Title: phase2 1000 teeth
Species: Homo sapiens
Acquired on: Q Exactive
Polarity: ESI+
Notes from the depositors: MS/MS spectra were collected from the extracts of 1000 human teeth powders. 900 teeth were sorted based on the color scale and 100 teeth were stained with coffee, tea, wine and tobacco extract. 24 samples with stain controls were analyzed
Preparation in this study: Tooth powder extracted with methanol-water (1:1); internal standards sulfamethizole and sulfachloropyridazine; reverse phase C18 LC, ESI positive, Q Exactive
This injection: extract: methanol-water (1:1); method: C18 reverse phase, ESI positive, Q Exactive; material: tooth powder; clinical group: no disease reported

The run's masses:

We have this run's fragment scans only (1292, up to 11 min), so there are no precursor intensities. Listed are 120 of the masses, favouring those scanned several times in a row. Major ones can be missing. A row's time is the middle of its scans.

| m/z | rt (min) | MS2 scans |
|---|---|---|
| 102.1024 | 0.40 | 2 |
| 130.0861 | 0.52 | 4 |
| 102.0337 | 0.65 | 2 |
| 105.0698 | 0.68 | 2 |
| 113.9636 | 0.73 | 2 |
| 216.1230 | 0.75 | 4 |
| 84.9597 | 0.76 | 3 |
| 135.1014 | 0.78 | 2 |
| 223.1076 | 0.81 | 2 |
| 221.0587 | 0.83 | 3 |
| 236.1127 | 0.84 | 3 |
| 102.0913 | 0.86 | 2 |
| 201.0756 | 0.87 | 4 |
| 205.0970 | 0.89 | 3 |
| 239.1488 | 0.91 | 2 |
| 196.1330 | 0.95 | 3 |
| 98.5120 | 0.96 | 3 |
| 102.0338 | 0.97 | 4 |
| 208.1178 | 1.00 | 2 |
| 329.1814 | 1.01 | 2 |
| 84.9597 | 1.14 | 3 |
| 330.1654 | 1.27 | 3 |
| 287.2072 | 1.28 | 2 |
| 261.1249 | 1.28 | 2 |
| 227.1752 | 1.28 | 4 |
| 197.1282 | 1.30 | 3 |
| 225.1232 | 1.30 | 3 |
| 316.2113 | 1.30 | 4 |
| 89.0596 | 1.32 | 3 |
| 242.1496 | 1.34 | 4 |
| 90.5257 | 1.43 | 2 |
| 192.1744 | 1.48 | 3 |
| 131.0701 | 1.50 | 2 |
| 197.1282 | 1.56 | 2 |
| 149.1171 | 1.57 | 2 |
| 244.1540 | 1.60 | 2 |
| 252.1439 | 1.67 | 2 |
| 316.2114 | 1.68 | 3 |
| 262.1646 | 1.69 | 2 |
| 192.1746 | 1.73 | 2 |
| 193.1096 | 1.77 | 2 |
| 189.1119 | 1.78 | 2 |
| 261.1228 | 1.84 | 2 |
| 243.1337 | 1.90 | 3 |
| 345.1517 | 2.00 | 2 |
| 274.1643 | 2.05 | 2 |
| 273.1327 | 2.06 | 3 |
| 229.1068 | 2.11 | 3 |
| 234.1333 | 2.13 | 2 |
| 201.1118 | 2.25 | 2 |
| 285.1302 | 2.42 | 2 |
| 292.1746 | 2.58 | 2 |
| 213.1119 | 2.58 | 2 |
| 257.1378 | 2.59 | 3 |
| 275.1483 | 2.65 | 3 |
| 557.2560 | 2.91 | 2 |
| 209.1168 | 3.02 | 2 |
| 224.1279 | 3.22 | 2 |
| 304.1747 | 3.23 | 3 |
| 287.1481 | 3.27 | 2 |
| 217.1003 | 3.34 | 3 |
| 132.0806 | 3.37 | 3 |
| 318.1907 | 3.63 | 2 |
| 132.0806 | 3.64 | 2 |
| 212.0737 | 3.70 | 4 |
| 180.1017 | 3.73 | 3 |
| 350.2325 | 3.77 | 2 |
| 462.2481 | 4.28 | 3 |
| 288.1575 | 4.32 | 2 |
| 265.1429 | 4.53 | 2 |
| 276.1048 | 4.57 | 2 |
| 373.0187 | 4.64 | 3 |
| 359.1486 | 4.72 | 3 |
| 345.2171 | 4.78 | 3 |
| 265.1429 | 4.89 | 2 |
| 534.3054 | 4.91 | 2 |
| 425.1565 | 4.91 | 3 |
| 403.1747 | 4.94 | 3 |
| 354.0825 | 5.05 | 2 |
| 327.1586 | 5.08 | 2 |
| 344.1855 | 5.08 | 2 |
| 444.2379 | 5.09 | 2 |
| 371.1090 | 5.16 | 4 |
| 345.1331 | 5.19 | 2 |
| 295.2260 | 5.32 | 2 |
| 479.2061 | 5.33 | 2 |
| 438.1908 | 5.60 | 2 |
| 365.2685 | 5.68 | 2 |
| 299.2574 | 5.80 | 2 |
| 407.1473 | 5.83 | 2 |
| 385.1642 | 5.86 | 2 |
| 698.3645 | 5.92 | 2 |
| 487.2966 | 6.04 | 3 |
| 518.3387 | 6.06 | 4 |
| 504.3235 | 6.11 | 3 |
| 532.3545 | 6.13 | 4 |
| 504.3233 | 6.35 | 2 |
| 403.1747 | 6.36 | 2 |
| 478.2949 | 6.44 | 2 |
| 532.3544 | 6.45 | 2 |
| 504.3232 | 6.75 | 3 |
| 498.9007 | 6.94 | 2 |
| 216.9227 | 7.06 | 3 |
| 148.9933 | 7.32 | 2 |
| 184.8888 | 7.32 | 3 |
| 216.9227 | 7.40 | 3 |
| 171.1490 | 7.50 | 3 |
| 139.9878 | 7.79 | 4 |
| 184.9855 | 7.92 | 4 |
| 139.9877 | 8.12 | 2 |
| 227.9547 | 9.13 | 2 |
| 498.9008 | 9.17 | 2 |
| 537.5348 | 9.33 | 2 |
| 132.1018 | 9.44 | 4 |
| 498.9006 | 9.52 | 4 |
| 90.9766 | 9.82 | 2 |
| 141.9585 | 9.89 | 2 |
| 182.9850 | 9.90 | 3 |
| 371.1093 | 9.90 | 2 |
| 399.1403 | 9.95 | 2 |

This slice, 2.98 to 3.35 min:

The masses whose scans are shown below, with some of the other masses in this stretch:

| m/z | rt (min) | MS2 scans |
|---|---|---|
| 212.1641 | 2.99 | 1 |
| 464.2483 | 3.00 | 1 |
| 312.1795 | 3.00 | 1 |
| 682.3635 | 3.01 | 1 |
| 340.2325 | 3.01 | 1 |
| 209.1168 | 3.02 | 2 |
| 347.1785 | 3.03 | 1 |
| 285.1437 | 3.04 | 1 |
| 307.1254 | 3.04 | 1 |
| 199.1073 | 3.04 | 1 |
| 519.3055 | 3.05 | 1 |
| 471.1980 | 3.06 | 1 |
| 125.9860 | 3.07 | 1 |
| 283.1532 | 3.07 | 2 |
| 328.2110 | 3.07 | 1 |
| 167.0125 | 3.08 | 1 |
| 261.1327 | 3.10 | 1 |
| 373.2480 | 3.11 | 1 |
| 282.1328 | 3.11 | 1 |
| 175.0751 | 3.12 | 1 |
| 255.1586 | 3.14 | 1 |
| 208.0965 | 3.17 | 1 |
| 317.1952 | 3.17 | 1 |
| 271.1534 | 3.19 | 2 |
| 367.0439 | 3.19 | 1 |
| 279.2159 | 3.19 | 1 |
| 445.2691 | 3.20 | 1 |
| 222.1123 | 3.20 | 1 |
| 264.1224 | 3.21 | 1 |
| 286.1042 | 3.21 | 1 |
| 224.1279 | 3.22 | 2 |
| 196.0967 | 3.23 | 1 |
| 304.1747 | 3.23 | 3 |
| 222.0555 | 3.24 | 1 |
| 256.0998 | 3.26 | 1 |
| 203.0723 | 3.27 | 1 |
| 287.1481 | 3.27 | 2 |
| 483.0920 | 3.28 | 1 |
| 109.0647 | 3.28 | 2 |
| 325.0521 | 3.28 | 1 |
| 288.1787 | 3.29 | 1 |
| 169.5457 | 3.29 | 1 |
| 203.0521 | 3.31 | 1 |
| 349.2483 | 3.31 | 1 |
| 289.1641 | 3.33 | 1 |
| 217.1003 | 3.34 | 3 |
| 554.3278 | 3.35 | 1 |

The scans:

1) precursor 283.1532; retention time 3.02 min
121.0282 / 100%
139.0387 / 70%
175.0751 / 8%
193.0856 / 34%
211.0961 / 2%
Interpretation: C15H23O5+; most likely C15H22O5 as [M+H]+. No structure assigned. Class: Benzene and substituted derivatives.
Annotated peaks: 121.0282 C7H5O2+ loss of C8H18O3 | 139.0387 C7H7O3+ loss of C8H16O2 | 193.0856 C11H13O3+ loss of C4H10O2

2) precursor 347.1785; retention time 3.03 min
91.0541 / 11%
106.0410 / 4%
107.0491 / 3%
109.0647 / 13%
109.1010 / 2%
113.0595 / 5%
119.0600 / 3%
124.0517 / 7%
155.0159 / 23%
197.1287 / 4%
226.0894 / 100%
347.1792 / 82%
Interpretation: Formula candidates: C19H27N2O2S+, score 0.90. Top candidate: [M+H]+ of C19H26N2O2S. If C19H27N2O2S+: assigned ions: 226.0894 C11H16NO2S+, 197.1287 C10H17N2O2+, 155.0159 C7H7O2S+, 113.0595 C6H9O2+, 109.0647 C7H9O+, 91.0541 C7H7+.

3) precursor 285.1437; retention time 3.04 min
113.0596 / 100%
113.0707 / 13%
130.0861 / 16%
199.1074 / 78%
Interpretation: [M+H]+ of C13H20N2O5; best candidate, uncertain: C=C(C)C(=O)OCCNC(=O)NCCOC(=O)C(=C)C. Class: Carboxylic acids and derivatives.
Annotated peaks: 113.0596 C6H9O2+ loss of C7H12N2O3 | 113.0707 C5H9N2O+ loss of C8H12O4 | 130.0861 C6H12NO2+ loss of C7H9NO3 | 199.1074 C9H15N2O3+ loss of C4H6O2
Candidates for C13H20N2O5 [M+H]+, with the chance of each: 50% C=C(C)C(=O)OCCNC(=O)NCCOC(=O)C(=C)C | 50% other

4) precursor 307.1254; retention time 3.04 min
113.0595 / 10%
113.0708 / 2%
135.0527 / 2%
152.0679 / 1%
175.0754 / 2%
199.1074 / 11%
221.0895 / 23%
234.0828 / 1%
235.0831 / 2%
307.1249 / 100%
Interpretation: Appears at about the same time as scan 3, and together they fit one molecule, C13H20N2O5, as [M+H]+ there and [M+Na]+ here. The ion is then C13H20N2NaO5+.
Annotated peaks: 113.0595 C6H9O2+ loss of C7H11N2NaO3 | 113.0708 C5H9N2O+ loss of C8H11NaO4 | 135.0527 C5H8N2NaO+ loss of C8H12O4 | 152.0679 C6H11NNaO2+ loss of C7H9NO3 | 175.0754 C11H11O2+ | 199.1074 C9H15N2O3+ loss of C4H5NaO2 | 221.0895 C9H14N2NaO3+ loss of C4H6O2 | 307.1249 precursor
Candidates for C13H20N2O5 [M+Na]+, with the chance of each: 24% C=C(C)C(=O)OCCN(CCOC(=O)C(=C)C)C(N)=O | 21% C=C(C)C(=O)OCCNC(=O)NCCOC(=O)C(=C)C | 3% 2-(2-but-2-enoyloxyethylcarbamoylamino)ethyl but-2-enoate, CC=CC(=O)OCCNC(=O)NCCOC(=O)C=CC | 52% other

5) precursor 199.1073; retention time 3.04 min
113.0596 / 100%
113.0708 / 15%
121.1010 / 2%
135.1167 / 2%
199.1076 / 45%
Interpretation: The ion is C9H15N2O3+.
Annotated peaks: 113.0596 C6H9O2+ loss of C3H6N2O | 113.0708 C5H9N2O+ loss of C4H6O2 | 199.1076 precursor

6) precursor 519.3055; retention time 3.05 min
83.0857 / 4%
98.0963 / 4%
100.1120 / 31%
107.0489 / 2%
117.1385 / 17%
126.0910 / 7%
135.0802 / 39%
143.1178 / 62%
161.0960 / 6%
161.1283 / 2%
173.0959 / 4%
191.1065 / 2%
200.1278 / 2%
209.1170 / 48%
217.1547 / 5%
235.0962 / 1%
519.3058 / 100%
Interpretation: The ion is C28H43N2O7+. Class: Benzene and substituted derivatives.
Annotated peaks: 83.0857 C6H11+ | 98.0963 C6H12N+ | 100.1120 C6H14N+ | 117.1385 C6H17N2+ | 126.0910 C7H12NO+ | 135.0802 C9H11O+ | 143.1178 C7H15N2O+ | 161.0960 C11H13O+ | 173.0959 C12H13O+ | 209.1170 C12H17O3+ | 217.1547 C10H21N2O3+ | 519.3058 precursor

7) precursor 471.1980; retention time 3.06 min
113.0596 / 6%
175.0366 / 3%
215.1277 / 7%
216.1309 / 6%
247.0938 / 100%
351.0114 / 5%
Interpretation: Ion formula probably C24H32NaO8+.
Annotated peaks: 113.0596 C6H9O2+ | 215.1277 C11H19O4+ | 247.0938 C12H16NaO4+

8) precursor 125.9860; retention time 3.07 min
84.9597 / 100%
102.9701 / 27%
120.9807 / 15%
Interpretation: Reads as calcium adduct ion (CaC3H4NO2+).

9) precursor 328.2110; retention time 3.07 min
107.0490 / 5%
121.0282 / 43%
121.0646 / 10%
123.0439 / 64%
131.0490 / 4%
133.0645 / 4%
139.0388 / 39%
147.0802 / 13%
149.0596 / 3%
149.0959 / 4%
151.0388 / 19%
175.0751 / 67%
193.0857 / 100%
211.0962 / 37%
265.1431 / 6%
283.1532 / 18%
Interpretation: Precursor loses C2H7N to 283.1532. Small ions: 139.0388 C7H7O3+, 123.0439 C7H7O2+, 121.0646 C8H9O+, 107.0490 C7H7O+.

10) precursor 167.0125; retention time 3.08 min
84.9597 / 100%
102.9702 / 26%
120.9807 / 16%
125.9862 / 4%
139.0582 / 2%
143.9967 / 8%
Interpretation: Likely inorganic or metal-containing ion.

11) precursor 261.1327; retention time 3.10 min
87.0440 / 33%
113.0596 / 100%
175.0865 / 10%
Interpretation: Ion formula probably C12H21O6+.
Annotated peaks: 87.0440 C4H7O2+ loss of C8H14O4 | 113.0596 C6H9O2+ loss of C6H12O4

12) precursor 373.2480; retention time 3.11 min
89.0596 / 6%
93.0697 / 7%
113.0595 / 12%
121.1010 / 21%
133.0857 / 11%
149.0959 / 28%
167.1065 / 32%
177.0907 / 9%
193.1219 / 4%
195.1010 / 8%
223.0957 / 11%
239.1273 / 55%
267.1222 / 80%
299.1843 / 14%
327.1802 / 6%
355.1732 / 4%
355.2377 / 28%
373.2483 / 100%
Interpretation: Precursor loses H2O to 355.2377. Small ions: 149.0959 C10H13O+, 133.0857 C6H13O3+, 121.1010 C9H13+, 113.0595 C6H9O2+, 93.0697 C7H9+, 89.0596 C4H9O2+.

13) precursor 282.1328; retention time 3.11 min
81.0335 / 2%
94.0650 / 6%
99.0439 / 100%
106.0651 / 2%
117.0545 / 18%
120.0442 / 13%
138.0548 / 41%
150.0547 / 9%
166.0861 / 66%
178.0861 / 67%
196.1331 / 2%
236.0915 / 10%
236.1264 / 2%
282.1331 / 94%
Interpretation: C14H20NO5+; most likely C14H19NO5 as [M+H]+. No structure assigned. Class: Benzene and substituted derivatives.
Annotated peaks: 94.0650 C6H8N+ loss of C8H12O5 | 99.0439 C5H7O2+ loss of C9H13NO3 | 117.0545 C5H9O3+ loss of C9H11NO2 | 120.0442 C7H6NO+ loss of C7H14O4 | 138.0548 C7H8NO2+ loss of C7H12O3 | 150.0547 C8H8NO2+ loss of C6H12O3 | 166.0861 C9H12NO2+ loss of C5H8O3 | 178.0861 C10H12NO2+ loss of C4H8O3 | 236.0915 C12H14NO4+ loss of C2H6O | 282.1331 precursor

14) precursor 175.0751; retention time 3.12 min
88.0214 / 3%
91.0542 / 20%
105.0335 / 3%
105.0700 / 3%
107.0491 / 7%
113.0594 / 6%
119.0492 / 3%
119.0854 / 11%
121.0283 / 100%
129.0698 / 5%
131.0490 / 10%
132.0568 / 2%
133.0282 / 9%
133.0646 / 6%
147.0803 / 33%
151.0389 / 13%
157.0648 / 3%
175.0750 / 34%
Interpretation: The ion is C11H11O2+.
Annotated peaks: 91.0542 C7H7+ loss of C4H4O2 | 107.0491 C7H7O+ loss of C4H4O | 119.0854 C9H11+ loss of C2O2 | 121.0283 C7H5O2+ loss of C4H6 | 129.0698 C10H9+ loss of CH2O2 | 131.0490 C9H7O+ loss of C2H4O | 133.0282 C8H5O2+ loss of C3H6 | 133.0646 C9H9O+ loss of C2H2O | 147.0803 C10H11O+ loss of CO | 175.0750 precursor

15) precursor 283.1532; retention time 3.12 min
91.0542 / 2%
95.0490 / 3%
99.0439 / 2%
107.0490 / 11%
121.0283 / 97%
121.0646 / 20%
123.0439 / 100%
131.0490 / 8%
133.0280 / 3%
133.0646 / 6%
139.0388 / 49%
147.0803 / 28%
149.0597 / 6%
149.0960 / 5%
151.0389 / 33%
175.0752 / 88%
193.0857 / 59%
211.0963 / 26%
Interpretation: C15H23O5+; most likely C15H22O5 as [M+H]+. No structure assigned. Class: Benzene and substituted derivatives.
Annotated peaks: 107.0490 C7H7O+ loss of C8H16O4 | 121.0283 C7H5O2+ loss of C8H18O3 | 121.0646 C8H9O+ loss of C7H14O4 | 123.0439 C7H7O2+ loss of C8H16O3 | 131.0490 C9H7O+ | 133.0646 C9H9O+ loss of C6H14O4 | 139.0388 C7H7O3+ loss of C8H16O2 | 147.0803 C10H11O+ loss of C5H12O4 | 149.0597 C9H9O2+ loss of C6H14O3 | 149.0960 C10H13O+ loss of C5H10O4 | 151.0389 C8H7O3+ loss of C7H16O2 | 193.0857 C11H13O3+ loss of C4H10O2 | 211.0963 C11H15O4+ loss of C4H8O

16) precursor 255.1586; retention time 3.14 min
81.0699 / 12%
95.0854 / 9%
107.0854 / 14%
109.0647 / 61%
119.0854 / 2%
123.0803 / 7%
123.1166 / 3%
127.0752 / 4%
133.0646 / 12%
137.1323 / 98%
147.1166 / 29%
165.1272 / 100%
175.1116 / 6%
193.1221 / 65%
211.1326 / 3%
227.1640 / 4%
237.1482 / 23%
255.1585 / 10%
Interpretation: The ion is C14H23O4+.
Annotated peaks: 81.0699 C6H9+ loss of C8H14O4 | 95.0854 C7H11+ loss of C7H12O4 | 107.0854 C8H11+ loss of C6H12O4 | 109.0647 C7H9O+ loss of C7H14O3 | 123.0803 C8H11O+ loss of C6H12O3 | 133.0646 C9H9O+ | 137.1323 C10H17+ loss of C4H6O4 | 147.1166 C11H15+ loss of C3H8O4 | 165.1272 C11H17O+ loss of C3H6O3 | 175.1116 C12H15O+ | 193.1221 C12H17O2+ loss of C2H6O2 | 237.1482 C14H21O3+ loss of H2O | 255.1585 precursor

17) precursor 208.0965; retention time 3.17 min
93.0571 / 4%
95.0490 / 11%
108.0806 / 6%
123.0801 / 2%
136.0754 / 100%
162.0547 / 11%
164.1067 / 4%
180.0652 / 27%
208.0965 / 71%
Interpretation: C11H14NO3+; most likely C11H13NO3 as [M+H]+. No structure assigned.
Annotated peaks: 95.0490 C6H7O+ loss of C5H7NO2 | 108.0806 C7H10N+ loss of C4H4O3 | 136.0754 C8H10NO+ loss of C3H4O2 | 162.0547 C9H8NO2+ loss of C2H6O | 180.0652 C9H10NO3+ loss of C2H4 | 208.0965 precursor
Candidates for C11H13NO3 [M+H]+, with the chance of each: 29% ethyl 4-[formyl(methyl)amino]benzoate, CCOC(=O)c1ccc(N(C)C=O)cc1 | 4% ethyl N-(4-formylphenyl)-N-methylcarbamate, CCOC(=O)N(C)c1ccc(C=O)cc1 | 67% other

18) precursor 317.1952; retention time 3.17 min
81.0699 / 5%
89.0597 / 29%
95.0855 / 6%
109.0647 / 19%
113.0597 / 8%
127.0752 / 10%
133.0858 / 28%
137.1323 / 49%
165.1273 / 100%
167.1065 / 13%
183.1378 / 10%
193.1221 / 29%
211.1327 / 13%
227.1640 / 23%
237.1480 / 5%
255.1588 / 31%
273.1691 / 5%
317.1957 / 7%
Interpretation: C16H29O6+; most likely C16H28O6 as [M+H]+. No structure assigned.
Annotated peaks: 81.0699 C6H9+ | 89.0597 C4H9O2+ | 95.0855 C7H11+ | 109.0647 C7H9O+ | 113.0597 C6H9O2+ | 127.0752 C7H11O2+ loss of C9H18O4 | 133.0858 C6H13O3+ loss of C10H16O3 | 137.1323 C10H17+ loss of C6H12O6 | 165.1273 C11H17O+ loss of C5H12O5 | 167.1065 C10H15O2+ loss of C6H14O4 | 183.1378 C11H19O2+ loss of C5H10O4 | 211.1327 C12H19O3+ loss of C4H10O3 | 227.1640 C13H23O3+ loss of C3H6O3 | 237.1480 C14H21O3+ | 255.1588 C14H23O4+ loss of C2H6O2 | 273.1691 C14H25O5+ loss of C2H4O | 317.1957 precursor

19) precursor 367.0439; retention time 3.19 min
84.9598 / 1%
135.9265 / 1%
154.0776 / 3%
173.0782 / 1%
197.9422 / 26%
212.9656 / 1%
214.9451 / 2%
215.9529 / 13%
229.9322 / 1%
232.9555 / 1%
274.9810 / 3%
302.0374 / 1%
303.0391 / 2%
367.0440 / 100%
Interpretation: Likely inorganic or metal-containing ion.

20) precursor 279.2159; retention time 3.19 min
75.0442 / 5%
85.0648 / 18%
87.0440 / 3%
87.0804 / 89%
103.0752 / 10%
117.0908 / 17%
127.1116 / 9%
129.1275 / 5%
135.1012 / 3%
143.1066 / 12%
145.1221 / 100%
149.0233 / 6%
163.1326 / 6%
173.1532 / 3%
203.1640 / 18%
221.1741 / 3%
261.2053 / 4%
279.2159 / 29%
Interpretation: C14H31O5+; most likely C14H30O5 as [M+H]+. No structure assigned. Class: Organooxygen compounds.
Annotated peaks: 75.0442 C3H7O2+ | 85.0648 C5H9O+ | 87.0804 C5H11O+ loss of C9H20O4 | 103.0752 C5H11O2+ loss of C9H20O3 | 117.0908 C6H13O2+ loss of C8H18O3 | 127.1116 C8H15O+ | 129.1275 C8H17O+ loss of C6H14O4 | 143.1066 C8H15O2+ | 145.1221 C8H17O2+ loss of C6H14O3 | 163.1326 C8H19O3+ loss of C6H12O2 | 203.1640 C11H23O3+ loss of C3H8O2 | 279.2159 precursor

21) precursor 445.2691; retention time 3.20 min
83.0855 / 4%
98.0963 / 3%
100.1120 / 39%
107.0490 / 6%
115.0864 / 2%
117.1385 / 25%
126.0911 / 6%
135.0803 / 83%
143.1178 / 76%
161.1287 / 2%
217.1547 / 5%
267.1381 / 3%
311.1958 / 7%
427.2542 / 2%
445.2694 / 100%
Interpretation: C25H37N2O5+; most likely C25H36N2O5 as [M+H]+. No structure assigned. Class: Benzene and substituted derivatives.
Annotated peaks: 83.0855 C6H11+ | 100.1120 C6H14N+ | 107.0490 C7H7O+ | 117.1385 C6H17N2+ | 126.0911 C7H12NO+ | 135.0803 C9H11O+ | 143.1178 C7H15N2O+ | 217.1547 C10H21N2O3+ | 311.1958 C16H27N2O4+ loss of C9H10O | 445.2694 precursor
Candidates for C25H36N2O5 [M+H]+, with the chance of each: 21% CC(C)(c1ccc(O)cc1)c1ccc(OCC(O)COC(=O)NCCCCCCN)cc1 (in silico) | 79% other

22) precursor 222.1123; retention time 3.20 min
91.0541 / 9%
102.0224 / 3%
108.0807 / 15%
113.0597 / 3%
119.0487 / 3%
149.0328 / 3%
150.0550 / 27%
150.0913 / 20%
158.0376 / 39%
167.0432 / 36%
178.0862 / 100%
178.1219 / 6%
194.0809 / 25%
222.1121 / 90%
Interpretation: C12H16NO3+; most likely C12H15NO3 as [M+H]+. No structure assigned.
Annotated peaks: 91.0541 C7H7+ loss of C5H9NO3 | 108.0807 C7H10N+ loss of C5H6O3 | 150.0550 C8H8NO2+ loss of C4H8O | 150.0913 C9H12NO+ loss of C3H4O2 | 178.0862 C10H12NO2+ loss of C2H4O | 178.1219 C11H16NO+ loss of CO2 | 194.0809 C10H12NO3+ loss of C2H4 | 222.1121 precursor

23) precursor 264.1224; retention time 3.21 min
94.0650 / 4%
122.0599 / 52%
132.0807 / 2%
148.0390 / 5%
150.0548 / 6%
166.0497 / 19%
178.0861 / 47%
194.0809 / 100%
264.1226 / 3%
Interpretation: The ion is C14H18NO4+.
Annotated peaks: 94.0650 C6H8N+ loss of C8H10O4 | 122.0599 C7H8NO+ loss of C7H10O3 | 148.0390 C8H6NO2+ loss of C6H12O2 | 150.0548 C8H8NO2+ loss of C6H10O2 | 166.0497 C8H8NO3+ loss of C6H10O | 178.0861 C10H12NO2+ loss of C4H6O2 | 194.0809 C10H12NO3+ loss of C4H6O | 264.1226 precursor

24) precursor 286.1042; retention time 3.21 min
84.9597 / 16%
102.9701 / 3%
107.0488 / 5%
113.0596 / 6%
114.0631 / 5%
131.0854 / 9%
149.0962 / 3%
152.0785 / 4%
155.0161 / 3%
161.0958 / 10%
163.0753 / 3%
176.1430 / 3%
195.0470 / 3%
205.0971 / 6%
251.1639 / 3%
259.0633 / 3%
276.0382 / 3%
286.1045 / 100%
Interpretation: The ion is C14H17NNaO4+. Another ion of the same compound would help confirm this.

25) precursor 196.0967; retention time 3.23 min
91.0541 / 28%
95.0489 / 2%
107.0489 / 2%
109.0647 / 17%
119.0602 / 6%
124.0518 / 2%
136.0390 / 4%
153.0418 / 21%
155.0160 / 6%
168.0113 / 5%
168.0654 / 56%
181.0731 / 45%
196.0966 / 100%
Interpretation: C10H14NO3+; most likely C10H13NO3 as [M+H]+. No structure assigned. Class: Benzene and substituted derivatives.
Annotated peaks: 91.0541 C7H7+ loss of C3H7NO3 | 109.0647 C7H9O+ loss of C3H5NO2 | 136.0390 C7H6NO2+ loss of C3H8O | 153.0418 C7H7NO3+• | 168.0654 C8H10NO3+ loss of C2H4 | 181.0731 C9H11NO3+• | 196.0966 precursor

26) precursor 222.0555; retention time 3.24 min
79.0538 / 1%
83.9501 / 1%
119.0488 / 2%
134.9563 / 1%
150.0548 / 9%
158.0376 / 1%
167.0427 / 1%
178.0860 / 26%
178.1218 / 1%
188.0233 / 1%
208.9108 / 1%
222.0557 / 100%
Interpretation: The ion is C9H13NNaO2S+. Another ion of the same compound would help confirm this.

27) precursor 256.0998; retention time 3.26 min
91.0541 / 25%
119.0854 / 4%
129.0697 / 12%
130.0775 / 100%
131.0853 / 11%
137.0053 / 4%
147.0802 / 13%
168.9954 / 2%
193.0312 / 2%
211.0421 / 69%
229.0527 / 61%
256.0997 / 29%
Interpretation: Precursor loses C2H7N to 211.0421. Small ions: 131.0853 C10H11+, 91.0541 C7H7+.

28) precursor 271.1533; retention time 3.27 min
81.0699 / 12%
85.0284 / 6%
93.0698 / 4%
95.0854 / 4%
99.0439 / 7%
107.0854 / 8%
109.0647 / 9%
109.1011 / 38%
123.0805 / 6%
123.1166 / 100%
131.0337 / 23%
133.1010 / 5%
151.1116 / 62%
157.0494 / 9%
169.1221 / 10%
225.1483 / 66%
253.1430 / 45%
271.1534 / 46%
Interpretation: The ion is C14H23O5+.
Annotated peaks: 81.0699 C6H9+ loss of C8H14O5 | 85.0284 C4H5O2+ loss of C10H18O3 | 95.0854 C7H11+ loss of C7H12O5 | 99.0439 C5H7O2+ loss of C9H16O3 | 107.0854 C8H11+ loss of C6H12O5 | 109.0647 C7H9O+ loss of C7H14O4 | 109.1011 C8H13+ loss of C6H10O5 | 123.0805 C8H11O+ loss of C6H12O4 | 123.1166 C9H15+ loss of C5H8O5 | 131.0337 C5H7O4+ loss of C9H16O | 133.1010 C10H13+ loss of C4H10O5 | 151.1116 C10H15O+ loss of C4H8O4 | 157.0494 C7H9O4+ loss of C7H14O | 169.1221 C10H17O2+ loss of C4H6O3 | 225.1483 C13H21O3+ loss of CH2O2 | 253.1430 C14H21O4+ loss of H2O | 271.1534 precursor

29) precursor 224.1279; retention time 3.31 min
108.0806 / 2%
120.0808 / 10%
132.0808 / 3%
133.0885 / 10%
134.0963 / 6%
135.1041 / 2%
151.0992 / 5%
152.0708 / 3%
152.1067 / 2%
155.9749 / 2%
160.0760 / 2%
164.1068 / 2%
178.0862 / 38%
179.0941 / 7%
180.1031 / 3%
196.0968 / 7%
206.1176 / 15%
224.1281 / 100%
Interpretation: The ion is C12H18NO3+. Class: Benzene and substituted derivatives.
Annotated peaks: 108.0806 C7H10N+ loss of C5H8O3 | 120.0808 C8H10N+ loss of C4H8O3 | 132.0808 C9H10N+ loss of C3H8O3 | 134.0963 C9H12N+ loss of C3H6O3 | 151.0992 C9H13NO+• | 152.0708 C8H10NO2+ loss of C4H8O | 152.1067 C9H14NO+ loss of C3H4O2 | 160.0760 C10H10NO+ | 164.1068 C10H14NO+ loss of C2H4O2 | 178.0862 C10H12NO2+ loss of C2H6O | 179.0941 C10H13NO2+• | 196.0968 C10H14NO3+ loss of C2H4 | 206.1176 C12H16NO2+ loss of H2O | 224.1281 precursor

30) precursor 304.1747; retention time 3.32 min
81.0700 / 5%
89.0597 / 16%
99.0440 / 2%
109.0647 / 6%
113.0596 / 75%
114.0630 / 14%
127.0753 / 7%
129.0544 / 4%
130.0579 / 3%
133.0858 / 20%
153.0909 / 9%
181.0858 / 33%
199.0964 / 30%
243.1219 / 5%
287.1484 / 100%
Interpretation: Ion formula probably C14H26NO6+.
Annotated peaks: 81.0700 C6H9+ | 89.0597 C4H9O2+ | 109.0647 C7H9O+ loss of C7H17NO5 | 113.0596 C6H9O2+ loss of C8H17NO4 | 127.0753 C7H11O2+ loss of C7H15NO4 | 129.0544 C6H9O3+ loss of C8H17NO3 | 133.0858 C6H13O3+ loss of C8H13NO3 | 153.0909 C9H13O2+ loss of C5H13NO4 | 199.0964 C10H15O4+ loss of C4H11NO2 | 243.1219 C12H19O5+ loss of C2H7NO | 287.1484 C14H23O6+ loss of NH3

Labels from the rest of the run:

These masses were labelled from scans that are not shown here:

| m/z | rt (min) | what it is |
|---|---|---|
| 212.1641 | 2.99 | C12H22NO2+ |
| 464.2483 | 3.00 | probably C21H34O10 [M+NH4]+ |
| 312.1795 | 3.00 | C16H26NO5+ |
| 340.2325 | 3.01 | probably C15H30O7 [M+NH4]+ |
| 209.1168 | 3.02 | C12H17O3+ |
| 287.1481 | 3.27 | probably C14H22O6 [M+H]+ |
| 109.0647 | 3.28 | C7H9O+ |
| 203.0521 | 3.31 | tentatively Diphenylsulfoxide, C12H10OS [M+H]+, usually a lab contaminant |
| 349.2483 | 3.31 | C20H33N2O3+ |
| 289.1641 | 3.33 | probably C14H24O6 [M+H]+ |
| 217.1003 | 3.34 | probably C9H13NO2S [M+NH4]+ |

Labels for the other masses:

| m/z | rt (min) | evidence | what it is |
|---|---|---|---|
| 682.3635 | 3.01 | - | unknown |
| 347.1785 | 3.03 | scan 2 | unknown |
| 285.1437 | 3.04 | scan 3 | tentatively C=C(C)C(=O)OCCNC(=O)NCCOC(=O)C(=C)C, C13H20N2O5 [M+H]+ |
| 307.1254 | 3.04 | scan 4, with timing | probably [M+Na]+ of the molecule that gives 285.1437 (tentatively C=C(C)C(=O)OCCNC(=O)NCCOC(=O)C(=C)C) |
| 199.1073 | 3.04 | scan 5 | C9H15N2O3+ |
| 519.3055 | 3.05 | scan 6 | C28H43N2O7+ |
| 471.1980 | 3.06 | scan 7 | tentatively C24H32NaO8+ |
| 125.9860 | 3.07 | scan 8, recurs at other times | probably a calcium adduct ion (perhaps background, or a peak's tail) |
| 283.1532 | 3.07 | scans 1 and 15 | probably C15H22O5 [M+H]+ |
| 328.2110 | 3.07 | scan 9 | unknown |
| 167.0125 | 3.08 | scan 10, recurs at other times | probably an inorganic or metal-containing ion (perhaps background, or a peak's tail) |
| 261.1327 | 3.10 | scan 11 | tentatively C12H21O6+ |
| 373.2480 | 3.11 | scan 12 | unknown |
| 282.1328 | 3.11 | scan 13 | probably C14H19NO5 [M+H]+ |
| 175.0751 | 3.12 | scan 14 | C11H11O2+ |
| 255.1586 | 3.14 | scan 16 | C14H23O4+ |
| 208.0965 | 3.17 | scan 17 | probably C11H13NO3 [M+H]+ |
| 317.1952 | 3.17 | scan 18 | probably C16H28O6 [M+H]+ |
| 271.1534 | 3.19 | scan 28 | C14H23O5+ |
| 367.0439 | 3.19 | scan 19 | probably an inorganic or metal-containing ion |
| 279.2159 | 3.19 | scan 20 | probably C14H30O5 [M+H]+ |
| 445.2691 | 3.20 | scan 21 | probably C25H36N2O5 [M+H]+ |
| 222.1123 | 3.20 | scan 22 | probably C12H15NO3 [M+H]+ |
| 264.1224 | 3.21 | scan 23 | C14H18NO4+ |
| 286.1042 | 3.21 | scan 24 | probably C14H17NNaO4+ |
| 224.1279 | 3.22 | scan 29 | C12H18NO3+ |
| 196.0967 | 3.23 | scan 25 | probably C10H13NO3 [M+H]+ |
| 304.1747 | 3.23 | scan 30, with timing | probably [M+NH4]+ of the molecule that gives 287.1481 (C14H22O6) |
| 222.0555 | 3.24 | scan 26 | probably C9H13NNaO2S+ |
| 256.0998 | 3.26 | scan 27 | unknown |
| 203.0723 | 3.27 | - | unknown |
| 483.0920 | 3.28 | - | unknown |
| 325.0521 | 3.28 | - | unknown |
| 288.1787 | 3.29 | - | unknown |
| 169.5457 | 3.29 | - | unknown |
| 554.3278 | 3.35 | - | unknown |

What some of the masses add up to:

- At 3.04 min, 2 masses probably come from one molecule, tentatively C=C(C)C(=O)OCCNC(=O)NCCOC(=O)C(=C)C (C13H20N2O5): 285.1437 [M+H]+ and 307.1254 [M+Na]+.
- At 3.27 min, 2 masses probably come from one molecule, C14H22O6: 287.1481 [M+H]+ and 304.1747 [M+NH4]+.